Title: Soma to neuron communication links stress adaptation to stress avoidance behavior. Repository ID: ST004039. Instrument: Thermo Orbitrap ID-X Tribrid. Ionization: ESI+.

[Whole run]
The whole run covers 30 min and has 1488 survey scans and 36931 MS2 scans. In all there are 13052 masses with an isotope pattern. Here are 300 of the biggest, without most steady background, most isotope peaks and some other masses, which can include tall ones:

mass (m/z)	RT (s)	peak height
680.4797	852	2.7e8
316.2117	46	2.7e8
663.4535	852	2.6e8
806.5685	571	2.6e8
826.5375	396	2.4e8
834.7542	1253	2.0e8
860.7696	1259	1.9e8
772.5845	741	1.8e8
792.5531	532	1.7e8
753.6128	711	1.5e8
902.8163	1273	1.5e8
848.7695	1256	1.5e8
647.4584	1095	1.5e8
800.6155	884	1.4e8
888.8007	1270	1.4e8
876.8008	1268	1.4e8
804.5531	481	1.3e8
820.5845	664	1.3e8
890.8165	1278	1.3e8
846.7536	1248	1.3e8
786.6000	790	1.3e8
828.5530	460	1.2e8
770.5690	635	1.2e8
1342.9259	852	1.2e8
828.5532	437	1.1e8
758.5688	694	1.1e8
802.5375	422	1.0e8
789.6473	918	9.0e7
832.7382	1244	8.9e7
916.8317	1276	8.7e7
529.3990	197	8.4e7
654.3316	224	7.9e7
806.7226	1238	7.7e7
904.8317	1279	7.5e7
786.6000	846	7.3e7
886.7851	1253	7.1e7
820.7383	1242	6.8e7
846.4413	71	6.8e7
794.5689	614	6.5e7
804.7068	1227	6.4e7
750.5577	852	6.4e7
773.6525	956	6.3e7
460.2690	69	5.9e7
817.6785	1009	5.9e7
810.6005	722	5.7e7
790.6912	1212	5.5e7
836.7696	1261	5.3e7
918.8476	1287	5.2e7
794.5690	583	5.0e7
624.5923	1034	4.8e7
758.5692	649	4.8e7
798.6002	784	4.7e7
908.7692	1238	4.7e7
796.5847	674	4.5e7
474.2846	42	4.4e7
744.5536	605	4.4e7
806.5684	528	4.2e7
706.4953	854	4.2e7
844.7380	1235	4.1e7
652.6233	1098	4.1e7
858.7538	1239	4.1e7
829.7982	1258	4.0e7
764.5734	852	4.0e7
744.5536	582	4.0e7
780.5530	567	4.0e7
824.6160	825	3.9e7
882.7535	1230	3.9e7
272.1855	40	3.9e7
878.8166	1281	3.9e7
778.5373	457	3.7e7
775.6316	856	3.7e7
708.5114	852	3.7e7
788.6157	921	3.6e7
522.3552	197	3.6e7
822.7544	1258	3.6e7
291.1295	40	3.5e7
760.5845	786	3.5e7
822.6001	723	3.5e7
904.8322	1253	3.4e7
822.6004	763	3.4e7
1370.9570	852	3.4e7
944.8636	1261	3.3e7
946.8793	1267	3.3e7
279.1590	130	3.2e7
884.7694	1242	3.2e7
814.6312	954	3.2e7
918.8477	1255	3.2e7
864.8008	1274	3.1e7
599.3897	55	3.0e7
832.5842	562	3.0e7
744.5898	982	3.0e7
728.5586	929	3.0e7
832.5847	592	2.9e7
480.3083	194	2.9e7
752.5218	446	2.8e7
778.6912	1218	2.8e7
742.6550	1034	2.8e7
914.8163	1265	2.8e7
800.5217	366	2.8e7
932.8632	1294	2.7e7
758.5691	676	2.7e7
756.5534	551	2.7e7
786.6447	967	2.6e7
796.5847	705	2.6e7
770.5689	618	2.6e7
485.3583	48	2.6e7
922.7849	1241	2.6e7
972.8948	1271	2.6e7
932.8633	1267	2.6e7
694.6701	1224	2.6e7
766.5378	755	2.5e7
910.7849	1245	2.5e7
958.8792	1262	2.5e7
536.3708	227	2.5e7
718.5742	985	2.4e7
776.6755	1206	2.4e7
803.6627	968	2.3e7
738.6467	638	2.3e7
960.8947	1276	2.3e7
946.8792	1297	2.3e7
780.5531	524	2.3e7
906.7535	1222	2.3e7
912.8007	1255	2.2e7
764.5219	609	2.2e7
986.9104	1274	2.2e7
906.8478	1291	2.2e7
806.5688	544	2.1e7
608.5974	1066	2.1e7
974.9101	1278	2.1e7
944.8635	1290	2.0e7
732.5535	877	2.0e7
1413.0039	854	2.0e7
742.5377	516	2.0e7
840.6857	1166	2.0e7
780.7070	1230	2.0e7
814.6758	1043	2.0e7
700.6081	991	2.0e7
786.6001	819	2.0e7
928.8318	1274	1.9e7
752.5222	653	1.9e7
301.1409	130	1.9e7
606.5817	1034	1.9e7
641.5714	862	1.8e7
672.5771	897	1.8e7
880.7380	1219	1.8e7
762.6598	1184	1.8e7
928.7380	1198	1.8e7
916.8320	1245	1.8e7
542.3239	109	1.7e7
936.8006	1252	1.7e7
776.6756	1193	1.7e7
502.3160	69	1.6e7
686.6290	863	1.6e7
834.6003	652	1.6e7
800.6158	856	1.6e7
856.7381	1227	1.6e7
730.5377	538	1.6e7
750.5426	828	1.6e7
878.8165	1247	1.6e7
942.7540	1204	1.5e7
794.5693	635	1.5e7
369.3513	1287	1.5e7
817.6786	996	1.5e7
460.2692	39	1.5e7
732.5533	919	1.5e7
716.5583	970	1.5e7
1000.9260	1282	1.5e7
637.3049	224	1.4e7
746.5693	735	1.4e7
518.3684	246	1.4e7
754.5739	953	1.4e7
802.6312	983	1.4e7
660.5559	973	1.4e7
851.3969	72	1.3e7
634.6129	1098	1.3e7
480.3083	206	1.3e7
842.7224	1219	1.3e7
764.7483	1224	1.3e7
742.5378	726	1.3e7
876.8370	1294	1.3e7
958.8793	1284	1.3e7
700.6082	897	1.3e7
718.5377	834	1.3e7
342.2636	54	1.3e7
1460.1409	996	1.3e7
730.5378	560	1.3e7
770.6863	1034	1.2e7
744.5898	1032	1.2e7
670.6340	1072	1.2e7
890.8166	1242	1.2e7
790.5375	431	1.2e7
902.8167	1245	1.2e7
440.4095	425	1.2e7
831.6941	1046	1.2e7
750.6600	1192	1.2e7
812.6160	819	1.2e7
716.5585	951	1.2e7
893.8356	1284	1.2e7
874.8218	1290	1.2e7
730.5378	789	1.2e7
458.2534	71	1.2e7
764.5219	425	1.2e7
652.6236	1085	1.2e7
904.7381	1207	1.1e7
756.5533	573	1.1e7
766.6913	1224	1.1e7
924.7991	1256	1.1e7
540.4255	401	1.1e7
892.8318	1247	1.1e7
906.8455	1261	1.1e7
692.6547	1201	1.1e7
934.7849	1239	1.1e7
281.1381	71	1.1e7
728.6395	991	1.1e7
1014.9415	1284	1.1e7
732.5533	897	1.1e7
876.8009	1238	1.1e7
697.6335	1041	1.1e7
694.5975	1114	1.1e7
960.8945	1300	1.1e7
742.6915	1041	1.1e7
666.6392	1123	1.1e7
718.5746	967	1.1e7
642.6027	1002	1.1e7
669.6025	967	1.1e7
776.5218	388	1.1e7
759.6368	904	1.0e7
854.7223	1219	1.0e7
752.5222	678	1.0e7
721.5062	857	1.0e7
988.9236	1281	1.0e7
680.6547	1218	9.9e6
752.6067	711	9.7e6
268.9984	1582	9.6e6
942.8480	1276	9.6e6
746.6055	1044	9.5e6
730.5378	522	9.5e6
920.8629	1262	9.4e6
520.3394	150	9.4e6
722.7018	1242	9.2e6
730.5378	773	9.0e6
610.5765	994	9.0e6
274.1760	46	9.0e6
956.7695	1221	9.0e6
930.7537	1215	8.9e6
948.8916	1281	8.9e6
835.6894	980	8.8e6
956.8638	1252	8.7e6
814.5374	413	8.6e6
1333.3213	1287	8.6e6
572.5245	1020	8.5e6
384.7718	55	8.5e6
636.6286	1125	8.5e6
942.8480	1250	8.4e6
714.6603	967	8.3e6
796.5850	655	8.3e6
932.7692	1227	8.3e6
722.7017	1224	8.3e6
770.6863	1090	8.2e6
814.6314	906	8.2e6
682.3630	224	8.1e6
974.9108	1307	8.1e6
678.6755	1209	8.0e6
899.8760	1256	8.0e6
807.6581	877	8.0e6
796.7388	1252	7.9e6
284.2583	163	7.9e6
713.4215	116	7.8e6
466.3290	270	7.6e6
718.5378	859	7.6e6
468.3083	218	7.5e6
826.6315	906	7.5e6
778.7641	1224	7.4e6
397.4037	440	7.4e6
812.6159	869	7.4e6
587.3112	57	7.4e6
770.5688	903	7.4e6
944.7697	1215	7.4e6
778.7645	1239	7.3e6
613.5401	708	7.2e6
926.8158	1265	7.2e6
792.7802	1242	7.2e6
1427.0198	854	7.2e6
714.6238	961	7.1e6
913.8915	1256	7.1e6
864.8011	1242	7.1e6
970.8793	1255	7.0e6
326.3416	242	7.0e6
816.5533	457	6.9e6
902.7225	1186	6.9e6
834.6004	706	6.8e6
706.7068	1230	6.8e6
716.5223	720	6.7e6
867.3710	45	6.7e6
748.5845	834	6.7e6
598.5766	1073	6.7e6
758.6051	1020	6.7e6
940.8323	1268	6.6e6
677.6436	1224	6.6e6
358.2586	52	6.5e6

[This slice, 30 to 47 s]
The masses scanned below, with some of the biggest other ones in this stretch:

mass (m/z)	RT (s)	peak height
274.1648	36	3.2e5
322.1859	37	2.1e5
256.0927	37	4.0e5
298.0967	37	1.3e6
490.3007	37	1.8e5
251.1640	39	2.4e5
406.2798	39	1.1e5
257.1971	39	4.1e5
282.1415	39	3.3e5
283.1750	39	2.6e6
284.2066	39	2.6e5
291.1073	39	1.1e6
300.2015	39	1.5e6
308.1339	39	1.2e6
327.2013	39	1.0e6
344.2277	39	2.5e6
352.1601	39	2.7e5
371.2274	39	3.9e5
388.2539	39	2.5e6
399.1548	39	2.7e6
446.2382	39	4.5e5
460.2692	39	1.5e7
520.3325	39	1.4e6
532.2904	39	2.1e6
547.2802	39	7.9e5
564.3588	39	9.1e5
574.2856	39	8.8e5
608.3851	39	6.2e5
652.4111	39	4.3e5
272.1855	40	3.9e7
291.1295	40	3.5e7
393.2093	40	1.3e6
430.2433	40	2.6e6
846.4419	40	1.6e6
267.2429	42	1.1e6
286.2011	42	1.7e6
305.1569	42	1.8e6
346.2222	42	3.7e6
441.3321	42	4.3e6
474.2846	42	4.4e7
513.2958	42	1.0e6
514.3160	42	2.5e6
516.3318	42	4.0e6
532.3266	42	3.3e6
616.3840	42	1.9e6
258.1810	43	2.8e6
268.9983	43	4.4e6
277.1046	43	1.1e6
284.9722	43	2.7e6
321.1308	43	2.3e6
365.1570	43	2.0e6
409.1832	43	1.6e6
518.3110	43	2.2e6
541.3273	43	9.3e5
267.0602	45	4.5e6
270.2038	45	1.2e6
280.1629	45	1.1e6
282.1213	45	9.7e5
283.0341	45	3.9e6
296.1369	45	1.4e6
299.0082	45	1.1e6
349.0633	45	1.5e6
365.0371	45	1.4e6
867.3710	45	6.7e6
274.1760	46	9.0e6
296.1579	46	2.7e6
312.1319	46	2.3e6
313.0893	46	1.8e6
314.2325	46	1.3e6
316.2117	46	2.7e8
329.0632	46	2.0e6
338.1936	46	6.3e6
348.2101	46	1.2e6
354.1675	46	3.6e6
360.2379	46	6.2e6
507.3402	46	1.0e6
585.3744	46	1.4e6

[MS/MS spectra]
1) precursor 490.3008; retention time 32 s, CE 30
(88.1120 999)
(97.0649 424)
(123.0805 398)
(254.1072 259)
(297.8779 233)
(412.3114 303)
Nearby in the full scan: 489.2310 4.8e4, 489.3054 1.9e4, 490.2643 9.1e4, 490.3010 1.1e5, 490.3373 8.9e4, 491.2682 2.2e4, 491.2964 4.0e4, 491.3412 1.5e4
Fragments with one fitting formula: 123.0805 C8H11O+, 97.0649 C6H9O+, 88.1120 C5H14N+. Formula: undetermined. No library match. The spectrum may be mixed.

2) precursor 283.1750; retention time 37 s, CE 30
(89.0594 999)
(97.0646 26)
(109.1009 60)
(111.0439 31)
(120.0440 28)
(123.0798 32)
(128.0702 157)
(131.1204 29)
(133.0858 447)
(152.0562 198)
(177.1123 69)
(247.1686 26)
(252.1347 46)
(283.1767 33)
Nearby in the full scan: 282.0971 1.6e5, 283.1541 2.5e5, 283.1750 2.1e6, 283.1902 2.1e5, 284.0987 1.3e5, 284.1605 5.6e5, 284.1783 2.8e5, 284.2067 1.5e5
Composition C12H27O7+; not identified further. Possibly formed in the source. Estimated probability 1.00.
Peak assignments: m/z 89.0594 C4H9O2+; m/z 109.1009 C8H13+; m/z 133.0858 C6H13O3+; m/z 177.1123 C8H17O4+; m/z 283.1767 precursor

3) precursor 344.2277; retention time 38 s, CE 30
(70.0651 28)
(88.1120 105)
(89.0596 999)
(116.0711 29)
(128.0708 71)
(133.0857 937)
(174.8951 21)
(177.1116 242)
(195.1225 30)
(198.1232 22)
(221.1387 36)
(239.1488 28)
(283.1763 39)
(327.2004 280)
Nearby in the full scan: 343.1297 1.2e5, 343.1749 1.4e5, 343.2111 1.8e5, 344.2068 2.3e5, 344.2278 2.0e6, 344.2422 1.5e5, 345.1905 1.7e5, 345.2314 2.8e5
heptaethylene glycol, OCCOCCOCCOCCOCCOCCOCCO; C14H30O8, [M+NH4]+. No standard was run. Estimated probability 0.95.
Peak assignments: m/z 89.0596 C4H9O2+ (*CCOCCO); m/z 133.0857 C6H13O3+ (*CCOCCOCCO); m/z 177.1116 C8H17O4+ (*CCOCCOCCOCCO); m/z 327.2004 C14H31O8+ loss of NH3
Chance of each structure for C14H30O8 [M+NH4]+: heptaethylene glycol, OCCOCCOCCOCCOCCOCCOCCO 0.95; not listed 0.05

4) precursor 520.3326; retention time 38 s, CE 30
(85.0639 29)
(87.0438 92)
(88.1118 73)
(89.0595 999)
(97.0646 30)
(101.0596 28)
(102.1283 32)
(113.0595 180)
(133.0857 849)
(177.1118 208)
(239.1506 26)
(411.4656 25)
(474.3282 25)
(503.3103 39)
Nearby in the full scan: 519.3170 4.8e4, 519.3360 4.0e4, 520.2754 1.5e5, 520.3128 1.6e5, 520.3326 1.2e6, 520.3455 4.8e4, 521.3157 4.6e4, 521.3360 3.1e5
Composition C22H50NO12+; not identified further. Estimated probability 0.98.
Peak assignments: m/z 87.0438 C4H7O2+; m/z 89.0595 C4H9O2+; m/z 113.0595 C6H9O2+; m/z 133.0857 C6H13O3+; m/z 177.1118 C8H17O4+

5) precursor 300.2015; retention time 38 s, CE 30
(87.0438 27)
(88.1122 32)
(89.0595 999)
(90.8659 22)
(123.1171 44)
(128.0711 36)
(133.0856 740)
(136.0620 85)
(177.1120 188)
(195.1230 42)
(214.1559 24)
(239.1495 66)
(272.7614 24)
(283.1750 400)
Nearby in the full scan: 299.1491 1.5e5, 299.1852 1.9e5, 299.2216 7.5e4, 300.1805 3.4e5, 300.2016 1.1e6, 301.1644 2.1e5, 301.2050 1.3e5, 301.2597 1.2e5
Hexaethylene glycol, OCCOCCOCCOCCOCCOCCO; C12H26O7, [M+NH4]+. No standard was run. Estimated probability 0.93.
Peak assignments: m/z 89.0595 C4H9O2+ (*CCOCCO); m/z 123.1171 C9H15+; m/z 133.0856 C6H13O3+ (*CCOCCOCCO); m/z 195.1230 C8H19O5+ (*OCCOCCOCCOCCO); m/z 283.1750 C12H27O7+ loss of NH3
Chance of each structure for C12H26O7 [M+NH4]+: Hexaethylene glycol, OCCOCCOCCOCCOCCOCCO 0.93; not listed 0.07

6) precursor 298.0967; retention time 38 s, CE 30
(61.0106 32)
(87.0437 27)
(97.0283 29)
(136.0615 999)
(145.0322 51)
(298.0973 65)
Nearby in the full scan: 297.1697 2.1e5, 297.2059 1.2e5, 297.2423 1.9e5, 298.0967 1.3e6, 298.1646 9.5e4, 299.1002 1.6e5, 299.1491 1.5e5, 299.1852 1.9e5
Neutral formula C11H15N5O3S ([M+H]+); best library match 5'-methylthioadenosine, SMILES C1(O)C(CSC)OC(n2cnc3c(N)ncnc32)C1O.
Peak assignments: m/z 61.0106 C2H5S+; m/z 97.0283 C5H5O2+; m/z 136.0615 C5H6N5+ protonated adenine; m/z 145.0322 C6H9O2S+; m/z 298.0973 precursor

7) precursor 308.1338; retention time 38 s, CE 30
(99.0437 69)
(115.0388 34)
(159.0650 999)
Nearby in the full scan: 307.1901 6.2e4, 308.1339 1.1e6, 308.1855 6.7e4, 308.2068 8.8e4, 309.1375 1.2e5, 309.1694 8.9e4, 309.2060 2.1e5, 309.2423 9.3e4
C12H22NO8+; most likely C12H18O8 as [M+NH4]+. No structure assigned. Estimated probability 0.99.
Peak assignments: m/z 99.0437 C5H7O2+; m/z 159.0650 C7H11O4+
Chance of each structure for C12H18O8 [M+NH4]+: 2,3-diacetyloxypropyl 2-acetyloxypropanoate, CC(=O)OCC(COC(=O)C(C)OC(C)=O)OC(C)=O 0.11; 2-(3-acetyloxypropanoyloxy)ethyl 3-acetyloxypropanoate, CC(=O)OCCC(=O)OCCOC(=O)CCOC(C)=O 0.08; CC(=O)OCC(COC(C)=O)OC(=O)C(C)OC(C)=O (in silico) 0.03; 5-(1,3-diacetyloxypropan-2-yloxy)-5-oxopentanoic acid, CC(=O)OCC(COC(C)=O)OC(=O)CCCC(=O)O 0.03; not listed 0.75

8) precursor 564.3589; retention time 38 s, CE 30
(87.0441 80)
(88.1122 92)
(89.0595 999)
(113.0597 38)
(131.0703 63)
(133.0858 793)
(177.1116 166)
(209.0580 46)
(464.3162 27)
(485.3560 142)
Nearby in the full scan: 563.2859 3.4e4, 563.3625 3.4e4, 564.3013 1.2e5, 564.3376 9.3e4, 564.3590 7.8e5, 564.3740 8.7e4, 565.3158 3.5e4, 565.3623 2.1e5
dodecaethylene glycol, OCCOCCOCCOCCOCCOCCOCCOCCOCCOCCOCCOCCO; C24H50O13, [M+NH4]+. No standard was run. Estimated probability 0.95. Likely class: Organooxygen compounds.
Peak assignments: m/z 87.0441 C4H7O2+; m/z 89.0595 C4H9O2+ (*CCOCCO); m/z 131.0703 C6H11O3+; m/z 133.0858 C6H13O3+ (*CCOCCOCCO); m/z 177.1116 C8H17O4+ (*CCOCCOCCOCCO)
Chance of each structure for C24H50O13 [M+NH4]+: dodecaethylene glycol, OCCOCCOCCOCCOCCOCCOCCOCCOCCOCCOCCOCCO 0.95; not listed 0.05

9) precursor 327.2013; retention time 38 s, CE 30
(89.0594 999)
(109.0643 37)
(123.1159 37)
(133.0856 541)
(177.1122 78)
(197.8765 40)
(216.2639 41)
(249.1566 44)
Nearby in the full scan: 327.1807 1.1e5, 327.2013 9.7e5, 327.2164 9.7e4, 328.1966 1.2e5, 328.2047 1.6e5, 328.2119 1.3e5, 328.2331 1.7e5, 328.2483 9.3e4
Elutes with scan 3, and the two masses fit one molecule, C14H30O8, as [M+NH4]+ there and [M+H]+ here. The ion is then C14H31O8+.
Peak assignments: m/z 89.0594 C4H9O2+; m/z 133.0856 C6H13O3+; m/z 177.1122 C8H17O4+

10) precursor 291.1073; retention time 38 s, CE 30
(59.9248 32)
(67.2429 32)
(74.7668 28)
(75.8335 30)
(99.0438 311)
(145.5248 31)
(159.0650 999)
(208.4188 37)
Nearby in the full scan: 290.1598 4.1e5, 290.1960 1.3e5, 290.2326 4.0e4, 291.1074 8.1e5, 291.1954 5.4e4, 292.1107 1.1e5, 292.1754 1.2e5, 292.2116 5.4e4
Comes out with scan 7, and together they fit one molecule, C12H18O8, as [M+NH4]+ there and [M+H]+ here. The ion is then C12H19O8+.
Peak assignments: m/z 99.0438 C5H7O2+; m/z 159.0650 C7H11O4+

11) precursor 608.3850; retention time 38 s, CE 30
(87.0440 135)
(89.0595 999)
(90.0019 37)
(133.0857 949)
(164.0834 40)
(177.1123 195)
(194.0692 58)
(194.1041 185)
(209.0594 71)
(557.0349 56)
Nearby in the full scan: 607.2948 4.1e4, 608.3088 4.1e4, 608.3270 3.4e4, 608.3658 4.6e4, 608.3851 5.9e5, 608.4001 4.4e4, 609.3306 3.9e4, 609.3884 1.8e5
HO-PEG13-OH, OCCOCCOCCOCCOCCOCCOCCOCCOCCOCCOCCOCCOCCO; C26H54O14, [M+NH4]+. No standard was run. Estimated probability 0.95.
Peak assignments: m/z 87.0440 C4H7O2+; m/z 89.0595 C4H9O2+ (*CCOCCO); m/z 133.0857 C6H13O3+ (*CCOCCOCCO); m/z 177.1123 C8H17O4+ (*CCOCCOCCOCCO); m/z 209.0594 C14H9O2+
Chance of each structure for C26H54O14 [M+NH4]+: HO-PEG13-OH, OCCOCCOCCOCCOCCOCCOCCOCCOCCOCCOCCOCCOCCO 0.95; not listed 0.05

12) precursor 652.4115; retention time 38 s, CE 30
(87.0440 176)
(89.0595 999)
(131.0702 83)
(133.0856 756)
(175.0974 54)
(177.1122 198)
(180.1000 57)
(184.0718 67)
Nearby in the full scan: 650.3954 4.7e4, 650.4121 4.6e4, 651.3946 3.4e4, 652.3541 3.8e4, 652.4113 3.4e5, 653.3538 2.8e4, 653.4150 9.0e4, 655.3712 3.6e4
Level 3: C28H58O15 | [M+NH4]+ | HO-PEG14-OH or isomer | OCCOCCOCCOCCOCCOCCOCCOCCOCCOCCOCCOCCOCCOCCO.
Peak assignments: m/z 87.0440 C4H7O2+; m/z 89.0595 C4H9O2+; m/z 131.0702 C6H11O3+; m/z 133.0856 C6H13O3+; m/z 177.1122 C8H17O4+

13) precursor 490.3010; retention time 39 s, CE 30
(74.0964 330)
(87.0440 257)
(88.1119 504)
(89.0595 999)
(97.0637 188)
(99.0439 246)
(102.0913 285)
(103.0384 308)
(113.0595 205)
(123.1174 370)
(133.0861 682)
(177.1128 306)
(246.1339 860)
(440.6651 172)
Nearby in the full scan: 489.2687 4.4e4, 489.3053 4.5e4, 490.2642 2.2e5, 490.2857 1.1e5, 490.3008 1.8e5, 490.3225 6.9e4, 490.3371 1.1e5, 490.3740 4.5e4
Fragments with one fitting formula: 133.0861 C6H13O3+, 113.0595 C6H9O2+, 103.0384 C4H7O3+, 102.0913 C5H12NO+, 99.0439 C5H7O2+, 89.0595 C4H9O2+, 88.1119 C5H14N+, 87.0440 C4H7O2+, 74.0964 C4H12N+. Commonly read as 133.0861 (polyethylene glycol unit), 89.0595 (polyethylene glycol unit), though other structures fit. Formula: undetermined. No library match. The spectrum may be mixed.

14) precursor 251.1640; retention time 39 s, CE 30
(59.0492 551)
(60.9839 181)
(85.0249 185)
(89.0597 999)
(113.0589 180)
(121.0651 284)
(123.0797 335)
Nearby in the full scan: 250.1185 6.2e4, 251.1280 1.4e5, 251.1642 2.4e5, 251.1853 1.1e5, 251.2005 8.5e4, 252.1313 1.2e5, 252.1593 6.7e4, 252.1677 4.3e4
Composition C15H23O3+; not identified further. Estimated probability 0.95.
Peak assignments: m/z 59.0492 C3H7O+; m/z 113.0589 C6H9O2+; m/z 121.0651 C8H9O+; m/z 123.0797 C8H11O+

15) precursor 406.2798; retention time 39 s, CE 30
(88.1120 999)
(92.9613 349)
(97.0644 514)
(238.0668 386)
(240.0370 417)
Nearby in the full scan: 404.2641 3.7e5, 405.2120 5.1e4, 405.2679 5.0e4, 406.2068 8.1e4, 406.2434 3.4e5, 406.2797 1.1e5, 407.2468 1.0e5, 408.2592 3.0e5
Best ion formula, uncertain: C20H40NO7+. A better scan would help confirm this. Estimated probability 0.86. The spectrum may be mixed.
Peak assignments: m/z 88.1120 C5H14N+; m/z 97.0644 C6H9O+

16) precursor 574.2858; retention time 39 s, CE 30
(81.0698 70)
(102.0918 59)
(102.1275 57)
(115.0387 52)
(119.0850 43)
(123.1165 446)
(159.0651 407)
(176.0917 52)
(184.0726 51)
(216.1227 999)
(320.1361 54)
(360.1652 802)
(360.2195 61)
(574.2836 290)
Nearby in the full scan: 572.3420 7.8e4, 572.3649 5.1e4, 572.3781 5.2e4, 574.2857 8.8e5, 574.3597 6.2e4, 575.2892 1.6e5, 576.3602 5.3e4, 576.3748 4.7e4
Best ion formula, uncertain: C27H44NO12+. Estimated probability 0.78.
Peak assignments: m/z 81.0698 C6H9+; m/z 102.0918 C5H12NO+; m/z 102.1275 C6H16N+; m/z 115.0387 C5H7O3+; m/z 119.0850 C9H11+; m/z 123.1165 C9H15+; m/z 159.0651 C7H11O4+; m/z 176.0917 C7H14NO4+; m/z 216.1227 C10H18NO4+; m/z 360.1652 C16H26NO8+; m/z 574.2836 precursor

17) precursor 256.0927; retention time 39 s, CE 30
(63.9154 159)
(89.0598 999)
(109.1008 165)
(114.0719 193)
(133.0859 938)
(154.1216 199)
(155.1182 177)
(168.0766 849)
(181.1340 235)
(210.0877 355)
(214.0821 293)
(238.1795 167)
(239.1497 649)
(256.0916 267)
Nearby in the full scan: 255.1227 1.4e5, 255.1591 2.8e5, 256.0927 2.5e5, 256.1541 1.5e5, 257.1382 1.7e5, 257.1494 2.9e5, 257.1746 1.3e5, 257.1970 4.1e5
C10H14N3O5+; most likely C10H13N3O5 as [M+H]+. No structure assigned. The spectrum may be mixed.

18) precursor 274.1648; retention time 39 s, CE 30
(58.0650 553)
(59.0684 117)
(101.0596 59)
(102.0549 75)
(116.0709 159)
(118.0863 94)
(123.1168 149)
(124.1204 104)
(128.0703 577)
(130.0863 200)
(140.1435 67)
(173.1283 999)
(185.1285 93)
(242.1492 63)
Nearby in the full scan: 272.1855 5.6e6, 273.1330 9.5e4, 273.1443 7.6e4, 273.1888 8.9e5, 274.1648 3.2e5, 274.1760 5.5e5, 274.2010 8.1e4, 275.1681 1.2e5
Fragments with one fitting formula: 140.1435 C9H18N+, 130.0863 C6H12NO2+, 128.0703 C6H10NO2+, 123.1168 C9H15+, 118.0863 C5H12NO2+, 116.0709 C5H10NO2+, 102.0549 C4H8NO2+, 101.0596 C5H9O2+, 58.0650 C3H8N+. Formula: undetermined. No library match. The spectrum may be mixed.

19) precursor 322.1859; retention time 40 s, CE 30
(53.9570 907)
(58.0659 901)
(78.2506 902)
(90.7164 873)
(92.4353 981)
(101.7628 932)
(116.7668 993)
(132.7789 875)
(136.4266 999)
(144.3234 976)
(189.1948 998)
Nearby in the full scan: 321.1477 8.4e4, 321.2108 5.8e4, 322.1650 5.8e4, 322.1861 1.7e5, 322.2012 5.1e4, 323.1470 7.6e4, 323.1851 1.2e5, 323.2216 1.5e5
Best ion formula, uncertain: C14H28NO7+. A better scan would help confirm this. Much of the strong signal is not assigned to this ion.

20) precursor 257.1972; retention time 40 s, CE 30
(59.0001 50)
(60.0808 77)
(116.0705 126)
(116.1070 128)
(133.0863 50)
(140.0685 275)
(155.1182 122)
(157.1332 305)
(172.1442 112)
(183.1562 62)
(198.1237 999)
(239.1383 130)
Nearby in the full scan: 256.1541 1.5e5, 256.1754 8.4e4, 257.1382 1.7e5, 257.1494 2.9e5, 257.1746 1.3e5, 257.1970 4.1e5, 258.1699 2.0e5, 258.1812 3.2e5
Composition C12H25N4O2+; not identified further. A better scan would help confirm this. Estimated probability 0.91. The spectrum may be mixed.
Peak assignments: m/z 60.0808 C3H10N+; m/z 116.0705 C5H10NO2+; m/z 116.1070 C6H14NO+; m/z 140.0685 C5H8N4O+•; m/z 155.1182 C8H15N2O+; m/z 157.1332 C8H17N2O+; m/z 172.1442 C8H18N3O+ loss of C4H7NO; m/z 198.1237 C9H16N3O2+ loss of C3H9N

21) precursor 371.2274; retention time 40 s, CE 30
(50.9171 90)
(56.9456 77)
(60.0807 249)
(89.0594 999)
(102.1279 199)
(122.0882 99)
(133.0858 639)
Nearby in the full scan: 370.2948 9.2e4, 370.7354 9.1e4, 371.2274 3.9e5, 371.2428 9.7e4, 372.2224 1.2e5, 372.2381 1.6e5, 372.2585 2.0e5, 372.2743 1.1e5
Best ion formula, uncertain: C16H35O9+. Estimated probability 0.78.
Peak assignments: m/z 89.0594 C4H9O2+; m/z 133.0858 C6H13O3+

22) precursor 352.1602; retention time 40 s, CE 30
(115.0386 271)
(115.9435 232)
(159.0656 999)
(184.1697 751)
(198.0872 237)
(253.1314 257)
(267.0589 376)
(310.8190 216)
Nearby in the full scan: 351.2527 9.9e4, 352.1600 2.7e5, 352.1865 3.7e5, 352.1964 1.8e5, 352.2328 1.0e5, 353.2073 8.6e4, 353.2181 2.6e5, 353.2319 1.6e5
Composition C14H26NO9+; not identified further. A better scan would help confirm this. Estimated probability 0.97. The spectrum may be mixed.
Peak assignments: m/z 115.0386 C5H7O3+; m/z 159.0656 C7H11O4+; m/z 184.1697 C11H22NO+

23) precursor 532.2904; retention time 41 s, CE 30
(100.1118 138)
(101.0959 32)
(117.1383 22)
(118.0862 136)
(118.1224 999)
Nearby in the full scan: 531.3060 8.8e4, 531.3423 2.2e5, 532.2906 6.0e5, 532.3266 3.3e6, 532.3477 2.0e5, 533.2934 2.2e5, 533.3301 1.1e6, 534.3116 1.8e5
Ranked ion formulas (unconfirmed): C29H42NO8+, score 0.85. Under C29H42NO8+: peaks explained: 118.1224 C6H16NO+, 118.0862 C5H12NO2+, 100.1118 C6H14N+. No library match. The spectrum may be mixed.

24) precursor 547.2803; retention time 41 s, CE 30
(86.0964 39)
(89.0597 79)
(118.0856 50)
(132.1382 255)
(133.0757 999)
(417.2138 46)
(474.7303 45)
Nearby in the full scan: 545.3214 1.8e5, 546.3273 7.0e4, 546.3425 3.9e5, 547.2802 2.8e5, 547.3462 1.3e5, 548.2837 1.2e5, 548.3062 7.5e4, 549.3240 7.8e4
Ranked ion formulas (unconfirmed): C32H39N2O6+, score 0.77. Under C32H39N2O6+: assigned product ions: 133.0757 C8H9N2+, 132.1382 C7H18NO+, 118.0856 C5H12NO2+. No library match.

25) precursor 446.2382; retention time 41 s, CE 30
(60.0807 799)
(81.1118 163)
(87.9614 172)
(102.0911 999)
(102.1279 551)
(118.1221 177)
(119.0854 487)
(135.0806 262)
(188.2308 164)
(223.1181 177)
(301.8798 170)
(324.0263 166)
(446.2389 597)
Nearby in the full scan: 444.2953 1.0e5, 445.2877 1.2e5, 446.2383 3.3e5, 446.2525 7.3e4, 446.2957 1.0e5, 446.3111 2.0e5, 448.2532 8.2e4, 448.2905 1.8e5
Ranked ion formulas (unconfirmed): C21H36NO9+, score 0.74. Under C21H36NO9+: peaks explained: 223.1181 C9H19O6+, 135.0806 C9H11O+, 119.0854 C9H11+. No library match. The spectrum may be mixed.

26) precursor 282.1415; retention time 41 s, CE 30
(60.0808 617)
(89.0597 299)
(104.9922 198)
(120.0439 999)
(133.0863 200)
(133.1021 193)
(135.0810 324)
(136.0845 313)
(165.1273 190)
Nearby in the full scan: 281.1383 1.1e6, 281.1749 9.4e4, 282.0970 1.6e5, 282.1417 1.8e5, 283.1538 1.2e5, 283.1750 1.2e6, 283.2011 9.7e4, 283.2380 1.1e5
Composition C15H21O5+; not identified further. What was isolated is the M+1 isotope of that ion.

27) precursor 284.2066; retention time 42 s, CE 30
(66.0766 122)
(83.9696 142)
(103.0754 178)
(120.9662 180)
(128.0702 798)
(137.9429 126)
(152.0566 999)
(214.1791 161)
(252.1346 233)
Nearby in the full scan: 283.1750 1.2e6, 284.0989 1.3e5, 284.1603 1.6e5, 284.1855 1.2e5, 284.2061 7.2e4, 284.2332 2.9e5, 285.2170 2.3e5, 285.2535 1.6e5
Composition C12H30NO6+; not identified further. A better scan would help confirm this. The spectrum may be mixed.

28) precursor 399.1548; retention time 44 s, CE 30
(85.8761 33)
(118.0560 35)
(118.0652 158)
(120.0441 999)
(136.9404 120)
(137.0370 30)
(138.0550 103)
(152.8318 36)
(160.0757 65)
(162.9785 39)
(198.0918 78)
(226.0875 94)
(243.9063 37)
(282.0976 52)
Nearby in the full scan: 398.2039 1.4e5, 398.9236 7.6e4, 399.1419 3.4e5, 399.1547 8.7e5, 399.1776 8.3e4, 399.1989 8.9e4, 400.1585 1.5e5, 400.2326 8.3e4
[M+H]+ of C21H22N2O6; best candidate, uncertain: Nc1ccccc1C(=O)OCC1OC(n2ccc3ccccc32)C(O)C(O)C1O. Estimated probability 0.65.
Peak assignments: m/z 118.0652 C8H8N+; m/z 120.0441 C7H6NO+; m/z 138.0550 C7H8NO2+; m/z 160.0757 C10H10NO+; m/z 198.0918 C13H12NO+; m/z 282.0976 C13H16NO6+
Chance of each structure for C21H22N2O6 [M+H]+: Nc1ccccc1C(=O)OCC1OC(n2ccc3ccccc32)C(O)C(O)C1O 0.65; not listed 0.35

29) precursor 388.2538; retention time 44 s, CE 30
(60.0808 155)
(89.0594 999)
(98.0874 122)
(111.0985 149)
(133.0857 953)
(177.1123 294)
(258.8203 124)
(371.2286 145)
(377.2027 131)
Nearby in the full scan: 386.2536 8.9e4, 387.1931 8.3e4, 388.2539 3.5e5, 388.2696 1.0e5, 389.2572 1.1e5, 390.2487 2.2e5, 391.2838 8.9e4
Appears at about the same time as scan 21, and the two masses fit one molecule, C16H34O9, as [M+H]+ there and [M+NH4]+ here. [M+NH4]+ of C16H34O9, probably Octaethylene glycol, OCCOCCOCCOCCOCCOCCOCCOCCO. Estimated probability 0.88. Likely class: Organooxygen compounds.
Peak assignments: m/z 89.0594 C4H9O2+ (*CCOCCO); m/z 133.0857 C6H13O3+ (*CCOCCOCCO); m/z 177.1123 C8H17O4+ (*CCOCCOCCOCCO)
Chance of each structure for C16H34O9 [M+NH4]+: Octaethylene glycol, OCCOCCOCCOCCOCCOCCOCCOCCO 0.88; not listed 0.12

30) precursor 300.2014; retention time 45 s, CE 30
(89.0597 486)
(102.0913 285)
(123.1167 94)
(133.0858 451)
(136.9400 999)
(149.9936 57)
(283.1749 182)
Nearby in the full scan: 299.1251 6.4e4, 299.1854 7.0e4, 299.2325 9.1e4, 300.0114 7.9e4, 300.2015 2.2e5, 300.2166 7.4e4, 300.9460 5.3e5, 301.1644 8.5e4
Composition C12H30NO7+; not identified further. A better scan would help confirm this. Estimated probability 0.98. The spectrum may be mixed.
Peak assignments: m/z 89.0597 C4H9O2+; m/z 123.1167 C9H15+; m/z 133.0858 C6H13O3+; m/z 283.1749 C12H27O7+ loss of NH3

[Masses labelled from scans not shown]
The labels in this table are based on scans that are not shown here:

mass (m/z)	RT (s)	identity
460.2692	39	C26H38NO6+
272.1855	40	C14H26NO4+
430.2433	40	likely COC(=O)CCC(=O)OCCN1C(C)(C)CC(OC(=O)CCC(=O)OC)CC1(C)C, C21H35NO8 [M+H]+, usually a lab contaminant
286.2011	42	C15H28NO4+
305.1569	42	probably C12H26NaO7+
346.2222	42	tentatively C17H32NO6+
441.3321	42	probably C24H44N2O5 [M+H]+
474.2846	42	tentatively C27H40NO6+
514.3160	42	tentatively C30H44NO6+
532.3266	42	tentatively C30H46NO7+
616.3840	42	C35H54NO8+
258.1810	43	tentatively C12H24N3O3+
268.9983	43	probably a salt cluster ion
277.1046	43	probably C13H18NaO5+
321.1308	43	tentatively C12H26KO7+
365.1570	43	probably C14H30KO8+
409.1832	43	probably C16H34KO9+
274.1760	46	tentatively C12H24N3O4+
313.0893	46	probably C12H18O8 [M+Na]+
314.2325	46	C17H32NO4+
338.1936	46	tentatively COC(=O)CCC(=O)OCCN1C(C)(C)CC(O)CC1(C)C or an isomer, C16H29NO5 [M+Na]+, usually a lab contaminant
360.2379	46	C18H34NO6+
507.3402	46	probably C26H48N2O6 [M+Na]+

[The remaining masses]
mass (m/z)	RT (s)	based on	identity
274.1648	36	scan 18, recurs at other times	unlabelled (perhaps background, or a peak's tail)
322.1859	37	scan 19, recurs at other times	tentatively C14H28NO7+ (the spectrum may be mixed) (perhaps background, or a peak's tail)
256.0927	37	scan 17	probably C10H13N3O5 [M+H]+ (the spectrum may be mixed)
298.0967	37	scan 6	putatively 5'-methylthioadenosine, C11H15N5O3S [M+H]+
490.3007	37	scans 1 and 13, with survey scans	probably an isotope peak of 488.3003
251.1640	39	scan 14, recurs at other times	C15H23O3+ (perhaps background, or a peak's tail)
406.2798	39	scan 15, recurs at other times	tentatively C20H40NO7+ (the spectrum may be mixed) (perhaps background, or a peak's tail)
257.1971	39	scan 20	probably C12H25N4O2+ (the spectrum may be mixed)
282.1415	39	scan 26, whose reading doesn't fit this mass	unlabelled
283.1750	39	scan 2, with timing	probably [M+H]+ of the molecule that gives 300.2015 (Hexaethylene glycol), usually a lab contaminant
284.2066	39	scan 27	probably C12H30NO6+ (the spectrum may be mixed)
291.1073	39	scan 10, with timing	probably [M+H]+ of the molecule that gives 308.1339 (C12H18O8)
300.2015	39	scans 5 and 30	Hexaethylene glycol, C12H26O7 [M+NH4]+, usually a lab contaminant
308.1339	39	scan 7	probably C12H18O8 [M+NH4]+
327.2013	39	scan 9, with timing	probably [M+H]+ of the molecule that gives 344.2277 (heptaethylene glycol), usually a lab contaminant
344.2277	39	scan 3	heptaethylene glycol, C14H30O8 [M+NH4]+, usually a lab contaminant
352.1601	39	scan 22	probably C14H26NO9+ (the spectrum may be mixed)
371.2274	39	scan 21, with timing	probably [M+H]+ of the molecule that gives 388.2539 (likely Octaethylene glycol), usually a lab contaminant
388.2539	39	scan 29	likely Octaethylene glycol, C16H34O9 [M+NH4]+, usually a lab contaminant
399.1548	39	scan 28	tentatively Nc1ccccc1C(=O)OCC1OC(n2ccc3ccccc32)C(O)C(O)C1O, C21H22N2O6 [M+H]+
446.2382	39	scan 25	unlabelled
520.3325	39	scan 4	C22H50NO12+
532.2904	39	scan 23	unlabelled
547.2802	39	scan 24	unlabelled
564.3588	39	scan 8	dodecaethylene glycol, C24H50O13 [M+NH4]+, usually a lab contaminant
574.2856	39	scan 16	tentatively C27H44NO12+
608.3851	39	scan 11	HO-PEG13-OH, C26H54O14 [M+NH4]+, usually a lab contaminant
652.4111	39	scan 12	tentatively HO-PEG14-OH or an isomer, C28H58O15 [M+NH4]+, usually a lab contaminant
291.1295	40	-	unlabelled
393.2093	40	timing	probably [M+Na]+ of the molecule that gives 388.2539 (likely Octaethylene glycol), usually a lab contaminant
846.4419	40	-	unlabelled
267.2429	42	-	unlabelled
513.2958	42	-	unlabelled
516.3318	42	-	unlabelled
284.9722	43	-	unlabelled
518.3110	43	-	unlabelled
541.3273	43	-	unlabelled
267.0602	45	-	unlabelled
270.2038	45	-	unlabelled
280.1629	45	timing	probably [M+Na]+ of the molecule that gives 258.1810 (tentatively C12H23N3O3)
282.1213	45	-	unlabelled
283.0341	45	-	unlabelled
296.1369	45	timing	probably [M+K]+ of the molecule that gives 258.1810 (tentatively C12H23N3O3)
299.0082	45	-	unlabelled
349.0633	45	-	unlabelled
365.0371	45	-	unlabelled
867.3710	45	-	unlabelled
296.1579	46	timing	probably [M+Na]+ of the molecule that gives 274.1760 (tentatively C12H23N3O4)
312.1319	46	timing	probably [M+K]+ of the molecule that gives 274.1760 (tentatively C12H23N3O4)
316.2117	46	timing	probably [M+H]+ of the molecule that gives 338.1936 (tentatively COC(=O)CCC(=O)OCCN1C(C)(C)CC(O)CC1(C)C or an isomer), usually a lab contaminant
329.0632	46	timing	probably [M+K]+ of the molecule that gives 313.0893 (C12H18O8)
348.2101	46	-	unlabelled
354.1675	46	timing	probably [M+K]+ of the molecule that gives 338.1936 (tentatively COC(=O)CCC(=O)OCCN1C(C)(C)CC(O)CC1(C)C or an isomer), usually a lab contaminant
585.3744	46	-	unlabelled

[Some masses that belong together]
- At 39 s, 3 masses probably come from one molecule, likely Octaethylene glycol (C16H34O9), usually a lab contaminant: 388.2539 [M+NH4]+, 371.2274 [M+H]+ and 393.2093 [M+Na]+.
- At 39 s, 2 masses probably come from one molecule, heptaethylene glycol (C14H30O8), usually a lab contaminant: 344.2277 [M+NH4]+ and 327.2013 [M+H]+.
- At 39 s, 2 masses probably come from one molecule, Hexaethylene glycol (C12H26O7), usually a lab contaminant: 300.2015 [M+NH4]+ and 283.1750 [M+H]+.
- At 39 s, 2 masses probably come from one molecule, C12H18O8: 308.1339 [M+NH4]+ and 291.1073 [M+H]+.
- At 43 s, 3 masses probably come from one molecule, C12H23N3O3: 258.1810 [M+H]+, 280.1629 [M+Na]+ and 296.1369 [M+K]+.
- At 46 s, 3 masses probably come from one molecule, tentatively COC(=O)CCC(=O)OCCN1C(C)(C)CC(O)CC1(C)C or an isomer (C16H29NO5), usually a lab contaminant: 338.1936 [M+Na]+, 316.2117 [M+H]+ and 354.1675 [M+K]+.
- At 46 s, 2 masses probably come from one molecule, C12H18O8: 313.0893 [M+Na]+ and 329.0632 [M+K]+.
- At 46 s, 3 masses probably come from one molecule, C12H23N3O4: 274.1760 [M+H]+, 296.1579 [M+Na]+ and 312.1319 [M+K]+.